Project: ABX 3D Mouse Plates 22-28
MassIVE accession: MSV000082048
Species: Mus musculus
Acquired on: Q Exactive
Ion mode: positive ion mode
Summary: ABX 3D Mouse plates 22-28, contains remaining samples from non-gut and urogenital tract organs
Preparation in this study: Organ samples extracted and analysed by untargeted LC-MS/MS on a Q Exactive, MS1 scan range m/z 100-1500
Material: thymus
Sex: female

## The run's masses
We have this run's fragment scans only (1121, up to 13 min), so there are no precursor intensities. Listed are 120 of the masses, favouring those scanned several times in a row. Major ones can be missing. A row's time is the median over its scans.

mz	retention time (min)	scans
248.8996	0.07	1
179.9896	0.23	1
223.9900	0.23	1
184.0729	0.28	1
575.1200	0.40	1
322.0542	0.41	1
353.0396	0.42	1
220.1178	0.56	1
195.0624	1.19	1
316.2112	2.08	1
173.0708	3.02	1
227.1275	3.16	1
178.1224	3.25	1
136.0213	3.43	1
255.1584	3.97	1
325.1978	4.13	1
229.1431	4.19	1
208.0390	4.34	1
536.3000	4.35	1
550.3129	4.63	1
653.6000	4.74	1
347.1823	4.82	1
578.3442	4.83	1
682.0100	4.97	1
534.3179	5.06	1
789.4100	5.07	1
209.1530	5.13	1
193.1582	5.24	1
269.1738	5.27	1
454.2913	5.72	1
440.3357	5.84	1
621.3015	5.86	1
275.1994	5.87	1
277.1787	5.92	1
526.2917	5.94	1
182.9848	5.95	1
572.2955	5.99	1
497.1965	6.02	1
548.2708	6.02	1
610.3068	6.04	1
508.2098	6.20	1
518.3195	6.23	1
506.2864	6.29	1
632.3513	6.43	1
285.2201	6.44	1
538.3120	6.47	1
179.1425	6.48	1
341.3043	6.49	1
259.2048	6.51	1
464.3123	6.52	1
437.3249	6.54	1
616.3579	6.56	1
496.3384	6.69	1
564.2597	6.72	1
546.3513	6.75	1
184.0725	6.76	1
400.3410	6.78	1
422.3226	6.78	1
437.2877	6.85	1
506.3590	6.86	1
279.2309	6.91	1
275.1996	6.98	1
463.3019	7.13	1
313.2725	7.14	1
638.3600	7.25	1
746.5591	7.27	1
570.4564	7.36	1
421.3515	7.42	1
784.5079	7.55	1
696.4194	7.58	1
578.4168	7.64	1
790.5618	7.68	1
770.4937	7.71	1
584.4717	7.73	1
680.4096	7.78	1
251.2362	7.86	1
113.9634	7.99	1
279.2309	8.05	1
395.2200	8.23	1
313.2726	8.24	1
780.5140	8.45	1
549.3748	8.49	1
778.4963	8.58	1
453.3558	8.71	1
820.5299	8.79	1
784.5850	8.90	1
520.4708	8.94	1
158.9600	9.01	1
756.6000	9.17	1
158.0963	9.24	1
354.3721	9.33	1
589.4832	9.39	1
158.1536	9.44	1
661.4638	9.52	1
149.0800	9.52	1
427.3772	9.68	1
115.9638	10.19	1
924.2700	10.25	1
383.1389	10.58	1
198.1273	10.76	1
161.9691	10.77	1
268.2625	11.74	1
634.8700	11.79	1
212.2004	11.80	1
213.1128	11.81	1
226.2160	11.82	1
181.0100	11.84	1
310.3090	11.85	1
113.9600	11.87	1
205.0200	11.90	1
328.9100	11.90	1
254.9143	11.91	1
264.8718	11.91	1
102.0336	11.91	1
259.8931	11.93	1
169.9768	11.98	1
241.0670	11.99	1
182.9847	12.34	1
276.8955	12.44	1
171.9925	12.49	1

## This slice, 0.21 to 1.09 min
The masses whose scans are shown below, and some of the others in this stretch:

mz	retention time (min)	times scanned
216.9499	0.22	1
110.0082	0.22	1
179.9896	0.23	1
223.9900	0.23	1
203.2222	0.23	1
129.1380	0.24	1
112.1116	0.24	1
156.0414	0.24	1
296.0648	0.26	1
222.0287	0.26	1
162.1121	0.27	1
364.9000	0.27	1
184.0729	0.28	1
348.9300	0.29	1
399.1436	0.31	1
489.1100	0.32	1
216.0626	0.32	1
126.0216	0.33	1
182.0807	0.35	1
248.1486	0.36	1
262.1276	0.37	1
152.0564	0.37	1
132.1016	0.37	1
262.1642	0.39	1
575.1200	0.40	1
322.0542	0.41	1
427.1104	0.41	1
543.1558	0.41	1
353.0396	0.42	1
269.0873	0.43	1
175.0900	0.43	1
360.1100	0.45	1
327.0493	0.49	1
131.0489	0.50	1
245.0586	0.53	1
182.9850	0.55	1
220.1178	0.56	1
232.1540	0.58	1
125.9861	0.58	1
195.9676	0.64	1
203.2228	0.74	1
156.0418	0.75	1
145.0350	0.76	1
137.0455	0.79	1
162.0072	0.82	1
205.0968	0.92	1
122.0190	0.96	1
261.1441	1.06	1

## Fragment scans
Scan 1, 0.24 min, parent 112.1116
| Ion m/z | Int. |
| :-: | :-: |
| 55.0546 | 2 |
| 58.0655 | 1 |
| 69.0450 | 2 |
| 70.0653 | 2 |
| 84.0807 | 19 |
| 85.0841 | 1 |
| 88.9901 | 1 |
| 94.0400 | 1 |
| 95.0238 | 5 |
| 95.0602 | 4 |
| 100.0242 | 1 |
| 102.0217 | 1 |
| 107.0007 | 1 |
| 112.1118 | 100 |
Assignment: Ion formula C7H14N+; adduct and structure open. May be an in-source fragment.
Peak formulas, by exact mass:
- 55.0546 = C4H7+
- 70.0653 = C4H8N+
- 84.0807 = C5H10N+
- 112.1118 = precursor

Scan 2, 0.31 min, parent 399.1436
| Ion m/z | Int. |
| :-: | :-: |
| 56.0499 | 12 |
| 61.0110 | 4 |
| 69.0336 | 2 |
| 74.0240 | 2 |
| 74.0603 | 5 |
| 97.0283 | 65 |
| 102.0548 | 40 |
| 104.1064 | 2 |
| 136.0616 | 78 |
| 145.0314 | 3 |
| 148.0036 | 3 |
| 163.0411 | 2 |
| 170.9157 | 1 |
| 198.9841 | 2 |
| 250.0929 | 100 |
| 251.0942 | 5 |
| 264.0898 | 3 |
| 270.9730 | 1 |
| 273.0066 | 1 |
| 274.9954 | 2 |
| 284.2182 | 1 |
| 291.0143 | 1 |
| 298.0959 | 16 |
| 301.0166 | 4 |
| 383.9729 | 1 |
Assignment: Level 2: S-adenosyl-L-methionine | C15H22N6O5S | [M+H]+ | OC1C(O)C(C[S+](C)CCC(N)C(=O)[O-])OC1n1cnc2c(N)ncnc21.
Peak formulas, by exact mass:
- 56.0499 = C3H6N+
- 61.0110 = C2H5S+
- 69.0336 = C4H5O+
- 74.0240 = C2H4NO2+
- 74.0603 = C3H8NO+
- 97.0283 = C5H5O2+
- 102.0548 = C4H8NO2+
- 136.0616 = C5H6N5+ protonated adenine
- 145.0314 = C6H9O2S+
- 250.0929 = C10H12N5O3+ (piece *CC1OC(n2cnc3c(N)ncnc32)C(O)C1O)
- 264.0898 = C10H18NO5S+ (piece *C1OC(C[S+](C)CCC(N)C(=O)[O-])C(O)C1O)
- 298.0959 = C11H16N5O3S+

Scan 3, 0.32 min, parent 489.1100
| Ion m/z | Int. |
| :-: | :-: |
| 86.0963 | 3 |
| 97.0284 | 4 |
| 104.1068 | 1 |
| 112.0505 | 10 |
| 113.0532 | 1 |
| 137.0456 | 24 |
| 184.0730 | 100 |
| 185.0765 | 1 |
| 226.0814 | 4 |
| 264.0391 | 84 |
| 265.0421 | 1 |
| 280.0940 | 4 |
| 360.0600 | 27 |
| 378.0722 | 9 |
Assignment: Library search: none. No confident formula. Low-mass fragments fit 137.0456 C5H5N4O+, 112.0505 C4H6N3O+.

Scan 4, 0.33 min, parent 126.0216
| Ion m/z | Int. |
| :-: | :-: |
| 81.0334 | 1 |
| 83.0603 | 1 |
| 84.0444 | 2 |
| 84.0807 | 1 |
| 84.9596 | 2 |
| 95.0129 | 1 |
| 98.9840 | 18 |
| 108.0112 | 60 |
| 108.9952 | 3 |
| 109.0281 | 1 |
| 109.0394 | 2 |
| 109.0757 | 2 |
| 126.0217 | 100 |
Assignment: Best structure, with high confidence: Taurine, NCCS(=O)(=O)O (C2H7NO3S, [M+H]+). Likely class: Organic sulfonic acids and derivatives.
Possible structures for C2H7NO3S [M+H]+ (probability):
- Taurine, NCCS(=O)(=O)O 92%
- none of these 8%
Peak formulas, by exact mass:
- 108.0112 = C2H6NO2S+
- 108.9952 = C2H5O3S+
- 126.0217 = precursor

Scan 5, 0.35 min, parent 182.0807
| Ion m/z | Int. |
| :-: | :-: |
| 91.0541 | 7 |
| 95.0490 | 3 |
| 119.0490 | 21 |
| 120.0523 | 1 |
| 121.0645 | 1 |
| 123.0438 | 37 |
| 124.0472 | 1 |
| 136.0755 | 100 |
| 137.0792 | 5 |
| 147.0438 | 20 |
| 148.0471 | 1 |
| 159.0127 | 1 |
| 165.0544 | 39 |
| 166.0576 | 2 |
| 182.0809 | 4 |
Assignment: [M+H]+, C9H11NO3, c1cc(CC(N)C(=O)O)ccc1O, Tyrosine [level 2].
Peak formulas, by exact mass:
- 91.0541 = C7H7+
- 95.0490 = C6H7O+
- 119.0490 = C8H7O+
- 121.0645 = C8H9O+
- 123.0438 = C7H7O2+
- 136.0755 = C8H10NO+
- 147.0438 = C9H7O2+
- 165.0544 = C9H9O3+
- 182.0809 = precursor

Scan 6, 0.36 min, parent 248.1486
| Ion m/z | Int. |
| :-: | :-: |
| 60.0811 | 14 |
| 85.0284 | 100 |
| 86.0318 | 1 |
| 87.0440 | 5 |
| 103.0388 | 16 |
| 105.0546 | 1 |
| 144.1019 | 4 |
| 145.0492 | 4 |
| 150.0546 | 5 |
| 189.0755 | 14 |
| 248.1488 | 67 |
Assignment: Lipid CAR 4:0;O (C11H21NO5, [M+H]+), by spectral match.
Peak formulas, by exact mass:
- 60.0811 = C3H10N+
- 85.0284 = C4H5O2+
- 103.0388 = C4H7O3+
- 144.1019 = C7H14NO2+
- 189.0755 = C8H13O5+
- 248.1488 = precursor

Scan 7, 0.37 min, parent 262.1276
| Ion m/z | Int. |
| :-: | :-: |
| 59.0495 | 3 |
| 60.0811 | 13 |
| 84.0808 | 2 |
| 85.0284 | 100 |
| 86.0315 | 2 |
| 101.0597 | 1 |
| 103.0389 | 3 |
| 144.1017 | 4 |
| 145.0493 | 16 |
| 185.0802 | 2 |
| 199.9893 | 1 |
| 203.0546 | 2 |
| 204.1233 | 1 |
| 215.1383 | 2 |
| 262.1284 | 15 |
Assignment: Fragments are those of a acylcarnitine. Mass fits CAR 4:1;O2, C11H19NO6, as [M+H]+. The places of the oxygens and of any double bond are not determined.
Peak formulas, by exact mass:
- 60.0811 = C3H10N+
- 85.0284 = C4H5O2+
- 145.0493 = C6H9O4+
- 262.1284 = precursor

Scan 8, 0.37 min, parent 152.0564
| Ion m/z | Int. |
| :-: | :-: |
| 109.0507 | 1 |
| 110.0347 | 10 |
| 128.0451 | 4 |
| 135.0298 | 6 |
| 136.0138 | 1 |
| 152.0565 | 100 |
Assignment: Ion formula C5H6N5O+; adduct and structure open.
Peak formulas, by exact mass:
- 109.0507 = C4H5N4+
- 110.0347 = C4H4N3O+
- 135.0298 = C5H3N4O+
- 152.0565 = precursor

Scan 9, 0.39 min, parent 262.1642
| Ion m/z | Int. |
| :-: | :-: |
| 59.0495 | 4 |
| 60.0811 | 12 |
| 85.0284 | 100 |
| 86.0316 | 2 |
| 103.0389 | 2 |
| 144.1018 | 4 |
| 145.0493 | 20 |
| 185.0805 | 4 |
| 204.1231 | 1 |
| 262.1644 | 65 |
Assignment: CAR 5:0;O, C12H23NO5, [M+H]+; acylcarnitine by its class-specific fragments. The places of the oxygens and of any double bond are not determined.
Peak formulas, by exact mass:
- 60.0811 = C3H10N+
- 85.0284 = C4H5O2+
- 145.0493 = C6H9O4+
- 185.0805 = C9H13O4+
- 262.1644 = precursor

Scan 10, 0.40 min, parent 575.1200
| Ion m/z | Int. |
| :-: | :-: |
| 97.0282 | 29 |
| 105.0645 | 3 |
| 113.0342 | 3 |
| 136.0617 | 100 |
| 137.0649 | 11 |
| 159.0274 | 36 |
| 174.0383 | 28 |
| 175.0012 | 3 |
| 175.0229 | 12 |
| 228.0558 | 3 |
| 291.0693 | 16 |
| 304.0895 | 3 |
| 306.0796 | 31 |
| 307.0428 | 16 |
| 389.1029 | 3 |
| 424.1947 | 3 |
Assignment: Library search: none. No confident formula. Low-mass fragments fit 136.0617 C5H6N5+, 97.0282 C5H5O2+. Possible markers: 136.0617 (protonated adenine).

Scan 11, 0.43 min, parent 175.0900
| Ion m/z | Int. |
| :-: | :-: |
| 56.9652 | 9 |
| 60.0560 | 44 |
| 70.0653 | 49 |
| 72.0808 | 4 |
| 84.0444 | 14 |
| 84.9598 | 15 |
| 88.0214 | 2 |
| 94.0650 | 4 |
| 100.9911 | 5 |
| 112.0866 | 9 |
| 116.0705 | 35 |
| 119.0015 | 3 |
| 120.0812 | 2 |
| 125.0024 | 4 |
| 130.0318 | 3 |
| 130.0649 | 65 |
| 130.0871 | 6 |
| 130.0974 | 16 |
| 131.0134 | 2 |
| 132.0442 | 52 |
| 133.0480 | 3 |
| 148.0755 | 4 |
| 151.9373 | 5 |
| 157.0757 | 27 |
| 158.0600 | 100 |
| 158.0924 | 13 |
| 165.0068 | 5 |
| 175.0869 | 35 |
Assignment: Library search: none. No confident formula. Low-mass fragments fit 112.0866 C5H10N3+, 84.0444 C4H6NO+, 70.0653 C4H8N+. Possible markers: 70.0653 (proline immonium).

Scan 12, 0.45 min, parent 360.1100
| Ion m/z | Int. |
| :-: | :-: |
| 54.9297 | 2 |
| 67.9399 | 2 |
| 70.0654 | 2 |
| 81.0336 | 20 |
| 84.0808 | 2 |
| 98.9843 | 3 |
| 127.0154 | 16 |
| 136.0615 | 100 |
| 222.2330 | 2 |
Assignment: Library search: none. No confident formula. Low-mass fragments fit 136.0615 C5H6N5+, 81.0336 C5H5O+. Possible markers: 136.0615 (protonated adenine).

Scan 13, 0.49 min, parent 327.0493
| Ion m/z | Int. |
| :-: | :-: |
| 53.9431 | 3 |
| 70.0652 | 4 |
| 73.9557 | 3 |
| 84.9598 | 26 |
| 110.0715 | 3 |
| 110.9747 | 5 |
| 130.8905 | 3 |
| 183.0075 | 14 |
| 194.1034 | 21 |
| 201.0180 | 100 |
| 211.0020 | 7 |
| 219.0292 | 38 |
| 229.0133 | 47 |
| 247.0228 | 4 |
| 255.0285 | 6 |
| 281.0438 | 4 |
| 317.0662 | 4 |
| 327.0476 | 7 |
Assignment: The ion is best explained as C17H11O7+.
Peak formulas, by exact mass:
- 219.0292 = C11H7O5+
- 247.0228 = C12H7O6+
- 327.0476 = precursor

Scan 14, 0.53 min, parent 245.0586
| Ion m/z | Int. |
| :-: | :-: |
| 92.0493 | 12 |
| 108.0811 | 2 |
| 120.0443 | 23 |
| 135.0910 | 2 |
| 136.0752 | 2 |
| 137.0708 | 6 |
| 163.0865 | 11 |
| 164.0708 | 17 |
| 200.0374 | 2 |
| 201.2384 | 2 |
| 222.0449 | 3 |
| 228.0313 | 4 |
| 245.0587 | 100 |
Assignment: Likely formula C9H12N2O4S ([M+H]+, ion C9H13N2O4S+).
Peak formulas, by exact mass:
- 92.0493 = C6H6N+
- 108.0811 = C7H10N+
- 120.0443 = C7H6NO+
- 135.0910 = C8H11N2+
- 136.0752 = C8H10NO+
- 137.0708 = C7H9N2O+
- 163.0865 = C9H11N2O+
- 164.0708 = C9H10NO2+
- 200.0374 = C8H10NO3S+
- 228.0313 = C9H10NO4S+
- 245.0587 = precursor

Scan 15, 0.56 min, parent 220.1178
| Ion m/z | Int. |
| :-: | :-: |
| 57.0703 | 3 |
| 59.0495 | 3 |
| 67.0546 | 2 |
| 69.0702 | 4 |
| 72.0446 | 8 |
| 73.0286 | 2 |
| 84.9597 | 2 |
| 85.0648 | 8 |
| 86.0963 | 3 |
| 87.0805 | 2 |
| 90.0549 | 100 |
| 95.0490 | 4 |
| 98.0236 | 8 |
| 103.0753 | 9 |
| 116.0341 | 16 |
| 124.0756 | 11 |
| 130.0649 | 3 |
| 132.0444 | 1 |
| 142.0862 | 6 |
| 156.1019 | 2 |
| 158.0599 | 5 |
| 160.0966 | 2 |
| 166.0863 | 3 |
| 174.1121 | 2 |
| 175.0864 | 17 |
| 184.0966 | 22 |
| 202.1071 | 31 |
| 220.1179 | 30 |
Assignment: Putatively pantothenic acid (C9H17NO5, [M+H]+): CC(C)(CO)C(O)C(=O)NCCC(=O)O Isomers are not excluded.
Peak formulas, by exact mass:
- 57.0703 = C4H9+
- 59.0495 = C3H7O+
- 67.0546 = C5H7+
- 69.0702 = C5H9+
- 72.0446 = C3H6NO+
- 73.0286 = C3H5O2+
- 85.0648 = C5H9O+
- 86.0963 = C5H12N+
- 87.0805 = C5H11O+
- 90.0549 = C3H8NO2+
- 95.0490 = C6H7O+
- 98.0236 = C4H4NO2+
- 103.0753 = C5H11O2+ (piece *C(O)C(C)(C)CO)
- 116.0341 = C4H6NO3+ (piece *C(=O)NCCC(=O)O)
- 124.0756 = C7H10NO+
- 142.0862 = C7H12NO2+
- 156.1019 = C8H14NO2+
- 160.0966 = C7H14NO3+ (piece *CNC(=O)C(O)C(C)(C)CO)
- 166.0863 = C9H12NO2+
- 174.1121 = C8H16NO3+
- 184.0966 = C9H14NO3+
- 202.1071 = C9H16NO4+
- 220.1179 = precursor

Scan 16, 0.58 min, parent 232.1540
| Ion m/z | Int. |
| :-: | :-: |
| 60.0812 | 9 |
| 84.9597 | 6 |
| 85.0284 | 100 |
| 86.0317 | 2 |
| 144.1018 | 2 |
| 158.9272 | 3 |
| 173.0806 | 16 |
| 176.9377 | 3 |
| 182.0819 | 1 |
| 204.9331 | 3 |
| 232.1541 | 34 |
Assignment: [M+H]+ of CAR 4:0, C11H21NO4 (rule-based lipid annotation).
Peak formulas, by exact mass:
- 60.0812 = C3H10N+
- 85.0284 = C4H5O2+
- 173.0806 = C8H13O4+
- 232.1541 = precursor

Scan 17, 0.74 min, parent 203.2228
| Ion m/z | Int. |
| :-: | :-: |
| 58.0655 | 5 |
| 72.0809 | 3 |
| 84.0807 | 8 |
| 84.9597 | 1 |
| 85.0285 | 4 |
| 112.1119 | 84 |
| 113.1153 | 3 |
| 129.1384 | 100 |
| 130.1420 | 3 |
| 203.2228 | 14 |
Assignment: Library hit: Spermine; C10H26N4; [M+H]+; NCCCNCCCCNCCCN.
Peak formulas, by exact mass:
- 58.0655 = C3H8N+
- 72.0809 = C4H10N+
- 84.0807 = C5H10N+
- 129.1384 = C7H17N2+ (piece *CCCCNCCCN)
- 203.2228 = precursor

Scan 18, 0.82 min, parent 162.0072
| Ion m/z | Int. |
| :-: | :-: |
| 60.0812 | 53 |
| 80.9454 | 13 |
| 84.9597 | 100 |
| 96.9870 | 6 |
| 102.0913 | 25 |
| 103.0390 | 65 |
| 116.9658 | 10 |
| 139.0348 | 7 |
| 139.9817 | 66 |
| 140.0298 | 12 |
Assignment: Likely metal adduct ion.

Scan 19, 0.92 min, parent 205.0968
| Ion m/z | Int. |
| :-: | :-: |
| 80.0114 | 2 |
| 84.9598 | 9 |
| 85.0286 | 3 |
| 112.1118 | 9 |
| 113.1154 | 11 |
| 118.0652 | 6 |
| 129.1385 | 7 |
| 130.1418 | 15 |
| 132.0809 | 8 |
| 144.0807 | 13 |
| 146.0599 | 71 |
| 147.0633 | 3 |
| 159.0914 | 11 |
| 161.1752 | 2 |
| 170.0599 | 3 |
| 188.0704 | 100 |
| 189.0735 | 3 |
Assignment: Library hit: Tryptophan; C11H12N2O2; [M+H]+; O=C(O)C(N)Cc1c[nH]c2ccccc12. The isomer O=C(O)CNCc1c[nH]c2ccccc12 fits about as well.
Peak formulas, by exact mass:
- 118.0652 = C8H8N+
- 132.0809 = C9H10N+
- 144.0807 = C10H10N+
- 146.0599 = C9H8NO+
- 159.0914 = C10H11N2+
- 170.0599 = C11H8NO+
- 188.0704 = C11H10NO2+

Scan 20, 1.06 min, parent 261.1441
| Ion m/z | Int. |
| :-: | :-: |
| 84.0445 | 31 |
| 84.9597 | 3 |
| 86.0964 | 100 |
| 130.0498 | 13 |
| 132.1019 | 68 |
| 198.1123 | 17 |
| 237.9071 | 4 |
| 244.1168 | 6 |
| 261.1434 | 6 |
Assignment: [M+H]+, C11H20N2O5, CC(C)CC(N=C(O)CCC(N)C(=O)O)C(=O)O, gamma-Glutamylleucine [level 2] Isomers are not excluded.
Peak formulas, by exact mass:
- 84.0445 = C4H6NO+
- 86.0964 = C5H12N+
- 130.0498 = C5H8NO3+
- 132.1019 = C6H14NO2+
- 198.1123 = C10H16NO3+
- 244.1168 = C11H18NO5+
- 261.1434 = precursor

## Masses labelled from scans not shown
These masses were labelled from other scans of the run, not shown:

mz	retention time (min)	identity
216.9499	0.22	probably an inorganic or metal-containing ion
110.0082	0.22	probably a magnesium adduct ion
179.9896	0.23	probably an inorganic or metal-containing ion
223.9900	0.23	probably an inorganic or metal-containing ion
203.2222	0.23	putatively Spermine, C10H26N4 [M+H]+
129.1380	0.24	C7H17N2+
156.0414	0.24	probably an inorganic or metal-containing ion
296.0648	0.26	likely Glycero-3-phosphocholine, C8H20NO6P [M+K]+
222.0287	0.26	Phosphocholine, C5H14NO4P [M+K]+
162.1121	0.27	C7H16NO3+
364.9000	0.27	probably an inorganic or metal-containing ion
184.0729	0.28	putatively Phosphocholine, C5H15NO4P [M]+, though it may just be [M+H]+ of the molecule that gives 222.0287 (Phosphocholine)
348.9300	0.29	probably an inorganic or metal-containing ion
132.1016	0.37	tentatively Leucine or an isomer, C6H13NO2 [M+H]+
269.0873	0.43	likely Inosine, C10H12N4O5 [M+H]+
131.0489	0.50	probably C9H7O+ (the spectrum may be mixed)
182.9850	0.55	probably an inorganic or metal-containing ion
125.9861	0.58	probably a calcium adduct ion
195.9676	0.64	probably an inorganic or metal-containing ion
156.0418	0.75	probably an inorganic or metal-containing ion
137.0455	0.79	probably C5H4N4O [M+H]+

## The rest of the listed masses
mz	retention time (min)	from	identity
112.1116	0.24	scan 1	C7H14N+
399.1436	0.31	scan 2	putatively S-adenosyl-L-methionine, C15H22N6O5S [M+H]+
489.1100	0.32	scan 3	no label
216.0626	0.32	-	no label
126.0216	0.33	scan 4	Taurine, C2H7NO3S [M+H]+
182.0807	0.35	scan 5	putatively Tyrosine, C9H11NO3 [M+H]+
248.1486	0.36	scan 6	putatively CAR 4:0;O, C11H21NO5 [M+H]+
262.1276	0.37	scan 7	CAR 4:1;O2, C11H19NO6 [M+H]+
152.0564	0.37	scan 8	C5H6N5O+
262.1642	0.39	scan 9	CAR 5:0;O, C12H23NO5 [M+H]+
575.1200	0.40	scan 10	no label
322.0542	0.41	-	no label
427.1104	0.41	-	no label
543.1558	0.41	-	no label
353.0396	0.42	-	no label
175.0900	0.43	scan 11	no label
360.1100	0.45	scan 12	no label
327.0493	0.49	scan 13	C17H11O7+
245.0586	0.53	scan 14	probably C9H12N2O4S [M+H]+
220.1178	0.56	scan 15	putatively pantothenic acid, C9H17NO5 [M+H]+
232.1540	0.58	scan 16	CAR 4:0, C11H21NO4 [M+H]+
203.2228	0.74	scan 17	putatively Spermine, C10H26N4 [M+H]+
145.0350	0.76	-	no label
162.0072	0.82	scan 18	probably a metal adduct ion
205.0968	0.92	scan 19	putatively Tryptophan or an isomer, C11H12N2O2 [M+H]+
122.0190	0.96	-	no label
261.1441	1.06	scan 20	putatively gamma-Glutamylleucine or an isomer, C11H20N2O5 [M+H]+